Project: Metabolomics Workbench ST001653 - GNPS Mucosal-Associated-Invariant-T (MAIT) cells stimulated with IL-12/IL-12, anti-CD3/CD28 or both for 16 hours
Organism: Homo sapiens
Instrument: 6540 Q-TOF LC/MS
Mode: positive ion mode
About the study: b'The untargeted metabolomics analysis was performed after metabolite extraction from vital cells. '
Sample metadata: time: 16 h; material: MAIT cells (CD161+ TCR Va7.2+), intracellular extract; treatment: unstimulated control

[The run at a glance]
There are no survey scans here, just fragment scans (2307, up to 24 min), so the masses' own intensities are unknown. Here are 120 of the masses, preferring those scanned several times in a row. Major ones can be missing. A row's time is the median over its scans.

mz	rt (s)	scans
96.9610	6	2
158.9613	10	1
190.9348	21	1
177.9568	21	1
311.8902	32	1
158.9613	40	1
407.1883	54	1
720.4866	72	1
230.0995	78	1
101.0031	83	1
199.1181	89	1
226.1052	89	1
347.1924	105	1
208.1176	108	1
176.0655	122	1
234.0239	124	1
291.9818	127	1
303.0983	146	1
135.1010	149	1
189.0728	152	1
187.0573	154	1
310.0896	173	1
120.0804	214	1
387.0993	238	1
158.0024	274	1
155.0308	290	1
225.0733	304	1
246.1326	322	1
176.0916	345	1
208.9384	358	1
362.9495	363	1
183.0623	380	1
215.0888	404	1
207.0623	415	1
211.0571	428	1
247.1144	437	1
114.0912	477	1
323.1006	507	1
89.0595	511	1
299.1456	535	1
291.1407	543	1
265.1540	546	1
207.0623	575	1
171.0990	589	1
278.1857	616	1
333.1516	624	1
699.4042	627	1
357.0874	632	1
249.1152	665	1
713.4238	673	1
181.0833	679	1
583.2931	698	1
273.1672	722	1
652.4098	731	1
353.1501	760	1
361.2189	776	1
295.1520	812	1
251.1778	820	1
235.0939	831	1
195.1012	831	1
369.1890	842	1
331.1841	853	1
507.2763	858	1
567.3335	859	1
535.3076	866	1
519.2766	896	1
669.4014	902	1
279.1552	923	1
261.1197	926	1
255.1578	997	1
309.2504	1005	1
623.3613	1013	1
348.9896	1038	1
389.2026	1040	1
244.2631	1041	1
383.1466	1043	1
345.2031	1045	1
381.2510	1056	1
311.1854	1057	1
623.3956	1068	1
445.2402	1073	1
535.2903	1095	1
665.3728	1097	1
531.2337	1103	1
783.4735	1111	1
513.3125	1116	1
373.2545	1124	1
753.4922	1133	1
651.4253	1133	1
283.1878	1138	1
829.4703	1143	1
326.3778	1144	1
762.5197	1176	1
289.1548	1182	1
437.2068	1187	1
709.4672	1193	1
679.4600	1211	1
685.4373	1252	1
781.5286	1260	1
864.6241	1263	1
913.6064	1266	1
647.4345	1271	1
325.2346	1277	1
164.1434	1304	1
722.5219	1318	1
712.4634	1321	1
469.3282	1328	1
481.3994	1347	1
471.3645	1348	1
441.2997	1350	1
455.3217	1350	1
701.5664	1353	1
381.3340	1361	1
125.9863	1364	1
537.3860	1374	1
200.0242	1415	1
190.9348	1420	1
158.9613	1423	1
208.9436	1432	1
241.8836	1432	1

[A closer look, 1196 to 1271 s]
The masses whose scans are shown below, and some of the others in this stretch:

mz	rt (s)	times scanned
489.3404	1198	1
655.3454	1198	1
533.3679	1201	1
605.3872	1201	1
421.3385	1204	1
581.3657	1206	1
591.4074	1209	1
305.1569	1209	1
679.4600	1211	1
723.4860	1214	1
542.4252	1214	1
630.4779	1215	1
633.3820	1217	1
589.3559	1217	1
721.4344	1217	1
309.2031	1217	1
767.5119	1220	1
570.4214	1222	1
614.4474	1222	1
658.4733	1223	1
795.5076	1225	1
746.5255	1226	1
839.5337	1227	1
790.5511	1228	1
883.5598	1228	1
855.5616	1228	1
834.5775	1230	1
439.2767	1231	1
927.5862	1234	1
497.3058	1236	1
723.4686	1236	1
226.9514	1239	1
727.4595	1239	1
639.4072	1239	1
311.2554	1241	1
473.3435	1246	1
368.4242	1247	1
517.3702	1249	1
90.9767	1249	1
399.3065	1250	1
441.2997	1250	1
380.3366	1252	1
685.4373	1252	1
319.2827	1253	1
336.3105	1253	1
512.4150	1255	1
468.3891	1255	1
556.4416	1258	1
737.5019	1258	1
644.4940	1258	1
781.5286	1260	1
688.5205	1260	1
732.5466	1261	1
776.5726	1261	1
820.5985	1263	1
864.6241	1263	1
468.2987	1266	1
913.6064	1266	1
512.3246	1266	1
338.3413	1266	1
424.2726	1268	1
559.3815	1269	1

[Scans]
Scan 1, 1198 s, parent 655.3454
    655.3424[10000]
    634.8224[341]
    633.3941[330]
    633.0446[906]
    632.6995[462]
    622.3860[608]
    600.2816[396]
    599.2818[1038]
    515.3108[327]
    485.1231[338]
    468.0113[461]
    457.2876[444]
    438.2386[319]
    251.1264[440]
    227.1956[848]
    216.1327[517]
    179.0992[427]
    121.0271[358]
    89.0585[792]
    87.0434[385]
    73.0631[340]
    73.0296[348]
Assigned ions: 599.2818 C31H44NaO10+, 515.3108 C32H44NaO4+, 251.1264 C14H19O4+, 87.0434 C4H7O2+. Best ion formula, uncertain: C35H52NaO10+.

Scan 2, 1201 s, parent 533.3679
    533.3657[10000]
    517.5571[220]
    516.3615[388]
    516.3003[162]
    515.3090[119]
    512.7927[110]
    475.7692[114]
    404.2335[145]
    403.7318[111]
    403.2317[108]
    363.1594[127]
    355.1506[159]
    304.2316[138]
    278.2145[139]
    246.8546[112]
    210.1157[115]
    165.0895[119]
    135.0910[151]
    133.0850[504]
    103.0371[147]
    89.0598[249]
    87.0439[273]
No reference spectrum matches. Formula: undetermined. By mass alone: 135.0910 C8H11N2+, 89.0598 C4H9O2+, 87.0439 C4H7O2+. Commonly read as 89.0598 (polyethylene glycol unit), though other structures fit.

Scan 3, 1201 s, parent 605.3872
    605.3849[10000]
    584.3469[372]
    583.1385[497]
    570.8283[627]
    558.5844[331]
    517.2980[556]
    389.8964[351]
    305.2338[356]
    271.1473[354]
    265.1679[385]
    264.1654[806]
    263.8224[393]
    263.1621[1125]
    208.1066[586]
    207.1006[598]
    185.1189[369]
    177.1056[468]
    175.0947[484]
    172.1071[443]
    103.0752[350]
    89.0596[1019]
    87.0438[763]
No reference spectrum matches. Formula: undetermined. By mass alone: 172.1071 C7H14N3O2+, 89.0596 C4H9O2+, 87.0438 C4H7O2+. Commonly read as 89.0596 (polyethylene glycol unit), though other structures fit.

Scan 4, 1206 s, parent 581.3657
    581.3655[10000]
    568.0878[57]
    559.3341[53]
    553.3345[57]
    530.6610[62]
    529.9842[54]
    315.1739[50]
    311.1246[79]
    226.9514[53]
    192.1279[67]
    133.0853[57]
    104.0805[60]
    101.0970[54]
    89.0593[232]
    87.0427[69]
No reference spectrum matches. Formula: undetermined. Precursor loses C2H4 to 553.3345. By mass alone: 89.0593 C4H9O2+. Commonly read as 89.0593 (polyethylene glycol unit), though other structures fit.

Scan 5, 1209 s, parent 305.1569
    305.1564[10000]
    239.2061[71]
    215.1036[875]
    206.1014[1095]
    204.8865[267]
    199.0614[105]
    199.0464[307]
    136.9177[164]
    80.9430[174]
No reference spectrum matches. Formula: undetermined.

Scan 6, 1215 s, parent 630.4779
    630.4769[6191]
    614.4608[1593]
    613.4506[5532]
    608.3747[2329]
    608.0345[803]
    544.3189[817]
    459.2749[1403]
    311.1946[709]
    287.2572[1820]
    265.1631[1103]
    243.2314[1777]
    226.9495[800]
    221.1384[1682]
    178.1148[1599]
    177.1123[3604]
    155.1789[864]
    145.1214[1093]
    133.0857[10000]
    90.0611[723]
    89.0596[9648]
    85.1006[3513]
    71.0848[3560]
Fragments: 133.0857 C6H13O3+, 89.0596 C4H9O2+. Ion C31H68NO11+, likely [M+NH4]+ of C31H64O11; structure open.
Ranked candidates for C31H64O11 [M+NH4]+: CCCCCCCCCCCOCCOCCOCCOCCOCCOCCOCCOCCOCCOCCO, p=0.48 | other, p=0.52

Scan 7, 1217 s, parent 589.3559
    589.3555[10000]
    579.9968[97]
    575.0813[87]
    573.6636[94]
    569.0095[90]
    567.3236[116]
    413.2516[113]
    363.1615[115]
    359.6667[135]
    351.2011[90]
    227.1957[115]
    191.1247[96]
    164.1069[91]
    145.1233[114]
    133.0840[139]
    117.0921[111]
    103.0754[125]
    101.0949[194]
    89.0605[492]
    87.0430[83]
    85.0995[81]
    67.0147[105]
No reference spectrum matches. Formula: undetermined. By mass alone: 164.1069 C10H14NO+, 103.0754 C5H11O2+, 87.0430 C4H7O2+.

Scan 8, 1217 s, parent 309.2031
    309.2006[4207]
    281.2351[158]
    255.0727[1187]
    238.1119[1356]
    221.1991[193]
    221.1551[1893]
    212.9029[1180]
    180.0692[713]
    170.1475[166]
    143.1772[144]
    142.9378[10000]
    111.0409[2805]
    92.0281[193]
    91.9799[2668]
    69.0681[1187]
Best ion formula, uncertain: C16H30NaO4+. Much of the strong signal is not assigned to this ion.

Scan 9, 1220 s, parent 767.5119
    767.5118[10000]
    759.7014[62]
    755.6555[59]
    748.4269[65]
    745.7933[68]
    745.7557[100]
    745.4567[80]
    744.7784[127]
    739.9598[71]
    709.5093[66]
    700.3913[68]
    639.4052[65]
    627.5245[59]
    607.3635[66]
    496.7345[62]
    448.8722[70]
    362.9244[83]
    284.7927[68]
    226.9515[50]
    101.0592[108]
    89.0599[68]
Best ion formula, uncertain: C37H76NaO14+. Another ion of the same compound would help confirm this.

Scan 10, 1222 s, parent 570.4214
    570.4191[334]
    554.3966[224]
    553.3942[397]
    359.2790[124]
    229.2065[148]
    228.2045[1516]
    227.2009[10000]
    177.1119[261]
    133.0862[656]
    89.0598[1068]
Assigned ions: 227.2009 C14H27O2+, 133.0862 C6H13O3+, 89.0598 C4H9O2+. [M+NH4]+ of C28H56O10; probably CCCCCCCCCCCC(=O)OCCOCCOCCOCCOCCOCCOCCOCCO or a near isomer.

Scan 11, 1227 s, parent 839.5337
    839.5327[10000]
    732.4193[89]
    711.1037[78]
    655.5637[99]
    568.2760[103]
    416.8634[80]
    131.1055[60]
Best ion formula, uncertain: C40H80NaO16+. Another ion of the same compound would help confirm this.

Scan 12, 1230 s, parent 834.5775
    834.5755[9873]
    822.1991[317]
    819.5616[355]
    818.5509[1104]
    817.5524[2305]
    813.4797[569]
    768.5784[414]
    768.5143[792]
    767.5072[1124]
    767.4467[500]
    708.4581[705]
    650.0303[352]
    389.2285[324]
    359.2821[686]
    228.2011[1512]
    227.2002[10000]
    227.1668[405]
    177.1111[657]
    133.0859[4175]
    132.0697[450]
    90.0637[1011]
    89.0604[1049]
Assigned product ions: 817.5524 C40H81O16+, 227.2002 C14H27O2+, 177.1111 C8H17O4+, 133.0859 C6H13O3+, 89.0604 C4H9O2+. [M+NH4]+ of C40H80O16; probably CCCCCCCCCCCC(=O)OCCOCCOCCOCCOCCOCCOCCOCCOCCOCCOCCOCCOCCOCCO or a near isomer.

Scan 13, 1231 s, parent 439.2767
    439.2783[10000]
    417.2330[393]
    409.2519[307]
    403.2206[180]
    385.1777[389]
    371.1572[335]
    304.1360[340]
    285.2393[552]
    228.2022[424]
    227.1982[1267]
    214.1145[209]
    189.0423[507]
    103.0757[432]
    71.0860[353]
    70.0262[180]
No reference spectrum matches. Formula: undetermined. By mass alone: 103.0757 C5H11O2+, 71.0860 C5H11+.

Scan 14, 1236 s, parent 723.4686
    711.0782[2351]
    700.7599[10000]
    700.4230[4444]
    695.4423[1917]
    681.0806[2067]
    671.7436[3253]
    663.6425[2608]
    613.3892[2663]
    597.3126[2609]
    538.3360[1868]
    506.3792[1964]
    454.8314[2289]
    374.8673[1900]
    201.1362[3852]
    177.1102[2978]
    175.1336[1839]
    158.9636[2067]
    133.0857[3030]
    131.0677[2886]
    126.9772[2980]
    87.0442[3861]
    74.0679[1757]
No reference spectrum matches. Formula: undetermined. By mass alone: 133.0857 C6H13O3+, 87.0442 C4H7O2+. Commonly read as 133.0857 (polyethylene glycol unit), though other structures fit.

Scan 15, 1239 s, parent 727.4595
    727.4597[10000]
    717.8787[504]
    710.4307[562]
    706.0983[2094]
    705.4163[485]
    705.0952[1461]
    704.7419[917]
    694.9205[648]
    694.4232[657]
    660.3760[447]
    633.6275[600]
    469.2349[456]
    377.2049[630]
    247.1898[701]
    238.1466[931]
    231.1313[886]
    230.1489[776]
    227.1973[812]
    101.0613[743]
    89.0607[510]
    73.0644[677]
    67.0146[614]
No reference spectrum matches. Formula: undetermined. Precursor loses NH3 to 710.4307.

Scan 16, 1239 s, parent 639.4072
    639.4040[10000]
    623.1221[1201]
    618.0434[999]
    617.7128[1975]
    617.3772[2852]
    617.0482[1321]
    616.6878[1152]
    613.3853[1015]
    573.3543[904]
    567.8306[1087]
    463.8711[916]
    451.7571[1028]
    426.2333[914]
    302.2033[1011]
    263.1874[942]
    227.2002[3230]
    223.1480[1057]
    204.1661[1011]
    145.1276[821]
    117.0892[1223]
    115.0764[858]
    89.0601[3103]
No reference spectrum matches. Formula: undetermined. By mass alone: 89.0601 C4H9O2+. Commonly read as 89.0601 (polyethylene glycol unit), though other structures fit.

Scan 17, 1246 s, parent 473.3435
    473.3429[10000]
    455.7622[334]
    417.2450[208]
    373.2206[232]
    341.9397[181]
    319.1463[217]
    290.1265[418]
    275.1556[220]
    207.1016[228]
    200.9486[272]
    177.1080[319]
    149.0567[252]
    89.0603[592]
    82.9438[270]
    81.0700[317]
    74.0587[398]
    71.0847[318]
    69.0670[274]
Best ion formula, uncertain: C24H50NaO7+. Another ion of the same compound would help confirm this.

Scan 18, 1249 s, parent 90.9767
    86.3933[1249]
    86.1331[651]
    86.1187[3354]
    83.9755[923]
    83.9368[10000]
Reads as salt cluster ion. This scan alone may not settle the call.

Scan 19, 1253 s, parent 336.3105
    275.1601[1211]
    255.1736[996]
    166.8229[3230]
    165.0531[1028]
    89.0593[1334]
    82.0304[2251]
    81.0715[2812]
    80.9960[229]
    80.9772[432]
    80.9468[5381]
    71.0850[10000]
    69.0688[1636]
Best ion formula, uncertain: C18H42NO4+. Another ion of the same compound would help confirm this.

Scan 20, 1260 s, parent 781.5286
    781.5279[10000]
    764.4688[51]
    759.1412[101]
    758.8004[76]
Best ion formula, uncertain: C38H78NaO14+. Another ion of the same compound would help confirm this.

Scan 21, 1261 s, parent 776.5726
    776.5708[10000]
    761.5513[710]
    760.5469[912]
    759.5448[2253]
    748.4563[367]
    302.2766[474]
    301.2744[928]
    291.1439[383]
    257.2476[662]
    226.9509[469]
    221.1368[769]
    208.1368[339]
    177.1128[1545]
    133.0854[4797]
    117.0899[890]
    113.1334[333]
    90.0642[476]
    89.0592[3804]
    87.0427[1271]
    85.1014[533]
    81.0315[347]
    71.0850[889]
[M+NH4]+ of C38H78O14; a weak lead is CCCCCCCCCCCCOCCOCCOCCOCCOCCOCCOCCOCCOCCOCCOCCOCCOCCO or something close to it.
Ranked candidates for C38H78O14 [M+NH4]+: CCCCCCCCCCCCOCCOCCOCCOCCOCCOCCOCCOCCOCCOCCOCCOCCOCCO, p=0.29 | other, p=0.71

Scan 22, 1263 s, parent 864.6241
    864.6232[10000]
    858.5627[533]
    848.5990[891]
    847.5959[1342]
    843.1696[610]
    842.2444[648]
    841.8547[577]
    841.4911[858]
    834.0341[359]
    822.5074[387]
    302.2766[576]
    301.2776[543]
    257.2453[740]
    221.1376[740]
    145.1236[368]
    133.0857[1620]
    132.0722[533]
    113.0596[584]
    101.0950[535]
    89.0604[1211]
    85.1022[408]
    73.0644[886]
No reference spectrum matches. Formula: undetermined. Precursor loses NH3 to 847.5959. By mass alone: 113.0596 C6H9O2+, 89.0604 C4H9O2+. Commonly read as 89.0604 (polyethylene glycol unit), though other structures fit.

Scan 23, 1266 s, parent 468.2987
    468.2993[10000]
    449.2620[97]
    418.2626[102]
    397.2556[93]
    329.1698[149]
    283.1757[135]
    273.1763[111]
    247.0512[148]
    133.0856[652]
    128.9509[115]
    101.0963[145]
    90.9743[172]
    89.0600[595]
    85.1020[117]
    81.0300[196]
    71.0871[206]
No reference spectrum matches. Formula: undetermined. By mass alone: 101.0963 C6H13O+, 89.0600 C4H9O2+. Commonly read as 89.0600 (polyethylene glycol unit), though other structures fit.

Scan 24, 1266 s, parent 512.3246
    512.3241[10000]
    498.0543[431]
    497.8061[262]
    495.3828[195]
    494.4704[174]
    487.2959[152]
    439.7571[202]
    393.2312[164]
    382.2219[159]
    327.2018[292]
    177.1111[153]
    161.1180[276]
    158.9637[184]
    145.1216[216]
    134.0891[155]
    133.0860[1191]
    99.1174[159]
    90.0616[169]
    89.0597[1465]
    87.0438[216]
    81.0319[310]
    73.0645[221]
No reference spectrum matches. Formula: undetermined. By mass alone: 133.0860 C6H13O3+, 99.1174 C7H15+, 89.0597 C4H9O2+, 87.0438 C4H7O2+. Commonly read as 133.0860 (polyethylene glycol unit), 89.0597 (polyethylene glycol unit), though other structures fit.

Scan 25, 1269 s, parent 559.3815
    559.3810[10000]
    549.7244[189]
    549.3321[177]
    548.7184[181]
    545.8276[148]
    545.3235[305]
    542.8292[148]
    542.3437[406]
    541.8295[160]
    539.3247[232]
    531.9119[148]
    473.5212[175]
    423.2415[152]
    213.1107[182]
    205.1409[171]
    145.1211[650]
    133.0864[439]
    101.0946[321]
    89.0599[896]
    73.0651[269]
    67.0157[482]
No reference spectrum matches. Formula: undetermined. By mass alone: 133.0864 C6H13O3+, 89.0599 C4H9O2+, 73.0651 C4H9O+. Commonly read as 133.0864 (polyethylene glycol unit), 89.0599 (polyethylene glycol unit), though other structures fit.

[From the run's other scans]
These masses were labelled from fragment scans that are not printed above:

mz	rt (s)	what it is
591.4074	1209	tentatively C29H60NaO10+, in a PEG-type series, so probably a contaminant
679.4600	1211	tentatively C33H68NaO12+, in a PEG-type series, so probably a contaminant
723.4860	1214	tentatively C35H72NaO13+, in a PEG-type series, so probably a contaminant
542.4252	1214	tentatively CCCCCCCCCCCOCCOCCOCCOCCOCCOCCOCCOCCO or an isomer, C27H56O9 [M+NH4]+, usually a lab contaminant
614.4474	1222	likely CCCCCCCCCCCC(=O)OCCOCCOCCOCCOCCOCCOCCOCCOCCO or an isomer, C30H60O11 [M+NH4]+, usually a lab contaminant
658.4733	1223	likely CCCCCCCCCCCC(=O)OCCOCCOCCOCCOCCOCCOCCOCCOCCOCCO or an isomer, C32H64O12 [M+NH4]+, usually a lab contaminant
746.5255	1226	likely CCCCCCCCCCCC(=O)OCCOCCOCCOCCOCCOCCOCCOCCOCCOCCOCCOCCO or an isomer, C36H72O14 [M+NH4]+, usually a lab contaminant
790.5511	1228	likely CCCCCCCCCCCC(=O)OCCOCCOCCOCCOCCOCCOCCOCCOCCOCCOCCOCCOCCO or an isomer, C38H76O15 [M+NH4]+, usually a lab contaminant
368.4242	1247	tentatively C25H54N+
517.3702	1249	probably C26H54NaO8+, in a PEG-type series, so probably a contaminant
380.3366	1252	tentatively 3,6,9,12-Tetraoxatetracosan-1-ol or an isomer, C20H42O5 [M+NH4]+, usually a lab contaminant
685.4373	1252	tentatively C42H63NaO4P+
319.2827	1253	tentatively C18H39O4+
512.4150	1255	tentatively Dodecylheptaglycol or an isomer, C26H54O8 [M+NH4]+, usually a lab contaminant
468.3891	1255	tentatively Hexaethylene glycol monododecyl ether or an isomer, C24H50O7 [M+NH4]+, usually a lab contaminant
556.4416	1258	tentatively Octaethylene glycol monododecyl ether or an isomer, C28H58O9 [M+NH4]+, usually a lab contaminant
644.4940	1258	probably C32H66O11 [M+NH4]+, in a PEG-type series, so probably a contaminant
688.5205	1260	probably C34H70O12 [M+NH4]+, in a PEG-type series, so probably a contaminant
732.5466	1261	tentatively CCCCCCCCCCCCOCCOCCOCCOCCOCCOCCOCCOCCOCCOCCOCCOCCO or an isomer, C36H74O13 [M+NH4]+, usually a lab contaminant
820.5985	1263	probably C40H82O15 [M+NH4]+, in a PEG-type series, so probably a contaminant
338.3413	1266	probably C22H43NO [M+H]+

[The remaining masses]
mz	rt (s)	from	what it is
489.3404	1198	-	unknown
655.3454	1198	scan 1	tentatively C35H52NaO10+
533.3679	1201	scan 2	unknown
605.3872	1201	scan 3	unknown
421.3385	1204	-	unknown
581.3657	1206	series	probably an ethoxylated polymer, in a series with steps of C2H4O
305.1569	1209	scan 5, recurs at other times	unknown (perhaps background, or a peak's tail)
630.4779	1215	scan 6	probably C31H64O11 [M+NH4]+
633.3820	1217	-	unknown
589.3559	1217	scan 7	unknown
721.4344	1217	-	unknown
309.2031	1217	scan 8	tentatively C16H30NaO4+ (the spectrum may be mixed)
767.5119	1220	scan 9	tentatively C37H76NaO14+, in a PEG-type series, so probably a contaminant
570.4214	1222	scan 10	likely CCCCCCCCCCCC(=O)OCCOCCOCCOCCOCCOCCOCCOCCO or an isomer, C28H56O10 [M+NH4]+, usually a lab contaminant
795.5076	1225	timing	probably [M+Na]+ of the molecule that gives 790.5511 (C38H76O15), usually a lab contaminant
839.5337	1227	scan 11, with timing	probably [M+Na]+ of the molecule that gives 834.5775 (C40H80O16), usually a lab contaminant
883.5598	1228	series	probably an ethoxylated polymer, in a series with steps of C2H4O
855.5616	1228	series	probably an ethoxylated polymer, in a series with steps of C2H4O
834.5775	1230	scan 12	likely CCCCCCCCCCCC(=O)OCCOCCOCCOCCOCCOCCOCCOCCOCCOCCOCCOCCOCCOCCO or an isomer, C40H80O16 [M+NH4]+, usually a lab contaminant
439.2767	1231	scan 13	unknown
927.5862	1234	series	probably an ethoxylated polymer, in a series with steps of C2H4O
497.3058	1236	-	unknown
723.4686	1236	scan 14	unknown
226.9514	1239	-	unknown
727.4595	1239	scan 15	unknown
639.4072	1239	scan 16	unknown
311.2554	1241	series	probably an ethoxylated polymer, in a series with steps of C2H4O
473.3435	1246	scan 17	tentatively C24H50NaO7+, in a PEG-type series, so probably a contaminant
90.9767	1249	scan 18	probably a salt cluster ion
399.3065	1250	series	probably an ethoxylated polymer, in a series with steps of C2H4O
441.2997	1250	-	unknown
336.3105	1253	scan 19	tentatively C18H42NO4+, in a PEG-type series, so probably a contaminant
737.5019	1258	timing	probably [M+Na]+ of the molecule that gives 732.5466 (C36H74O13), usually a lab contaminant
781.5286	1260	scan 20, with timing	probably [M+Na]+ of the molecule that gives 776.5726 (C38H78O14), usually a lab contaminant
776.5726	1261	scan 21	tentatively CCCCCCCCCCCCOCCOCCOCCOCCOCCOCCOCCOCCOCCOCCOCCOCCOCCO or an isomer, C38H78O14 [M+NH4]+, usually a lab contaminant
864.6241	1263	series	probably an ethoxylated polymer, in a series with steps of C2H4O
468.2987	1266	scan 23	unknown
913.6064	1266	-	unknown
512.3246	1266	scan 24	unknown
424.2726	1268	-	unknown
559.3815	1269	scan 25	unknown

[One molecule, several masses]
- At 1228 s, 2 masses probably come from one molecule, likely CCCCCCCCCCCC(=O)OCCOCCOCCOCCOCCOCCOCCOCCOCCOCCOCCOCCOCCO or an isomer (C38H76O15), usually a lab contaminant: 790.5511 [M+NH4]+ and 795.5076 [M+Na]+.
- At 1230 s, 2 masses probably come from one molecule, likely CCCCCCCCCCCC(=O)OCCOCCOCCOCCOCCOCCOCCOCCOCCOCCOCCOCCOCCOCCO or an isomer (C40H80O16), usually a lab contaminant: 834.5775 [M+NH4]+ and 839.5337 [M+Na]+.
- At 1261 s, 2 masses probably come from one molecule, tentatively CCCCCCCCCCCCOCCOCCOCCOCCOCCOCCOCCOCCOCCOCCOCCOCCO or an isomer (C36H74O13), usually a lab contaminant: 732.5466 [M+NH4]+ and 737.5019 [M+Na]+.
- At 1261 s, 2 masses probably come from one molecule, tentatively CCCCCCCCCCCCOCCOCCOCCOCCOCCOCCOCCOCCOCCOCCOCCOCCOCCO or an isomer (C38H78O14), usually a lab contaminant: 776.5726 [M+NH4]+ and 781.5286 [M+Na]+.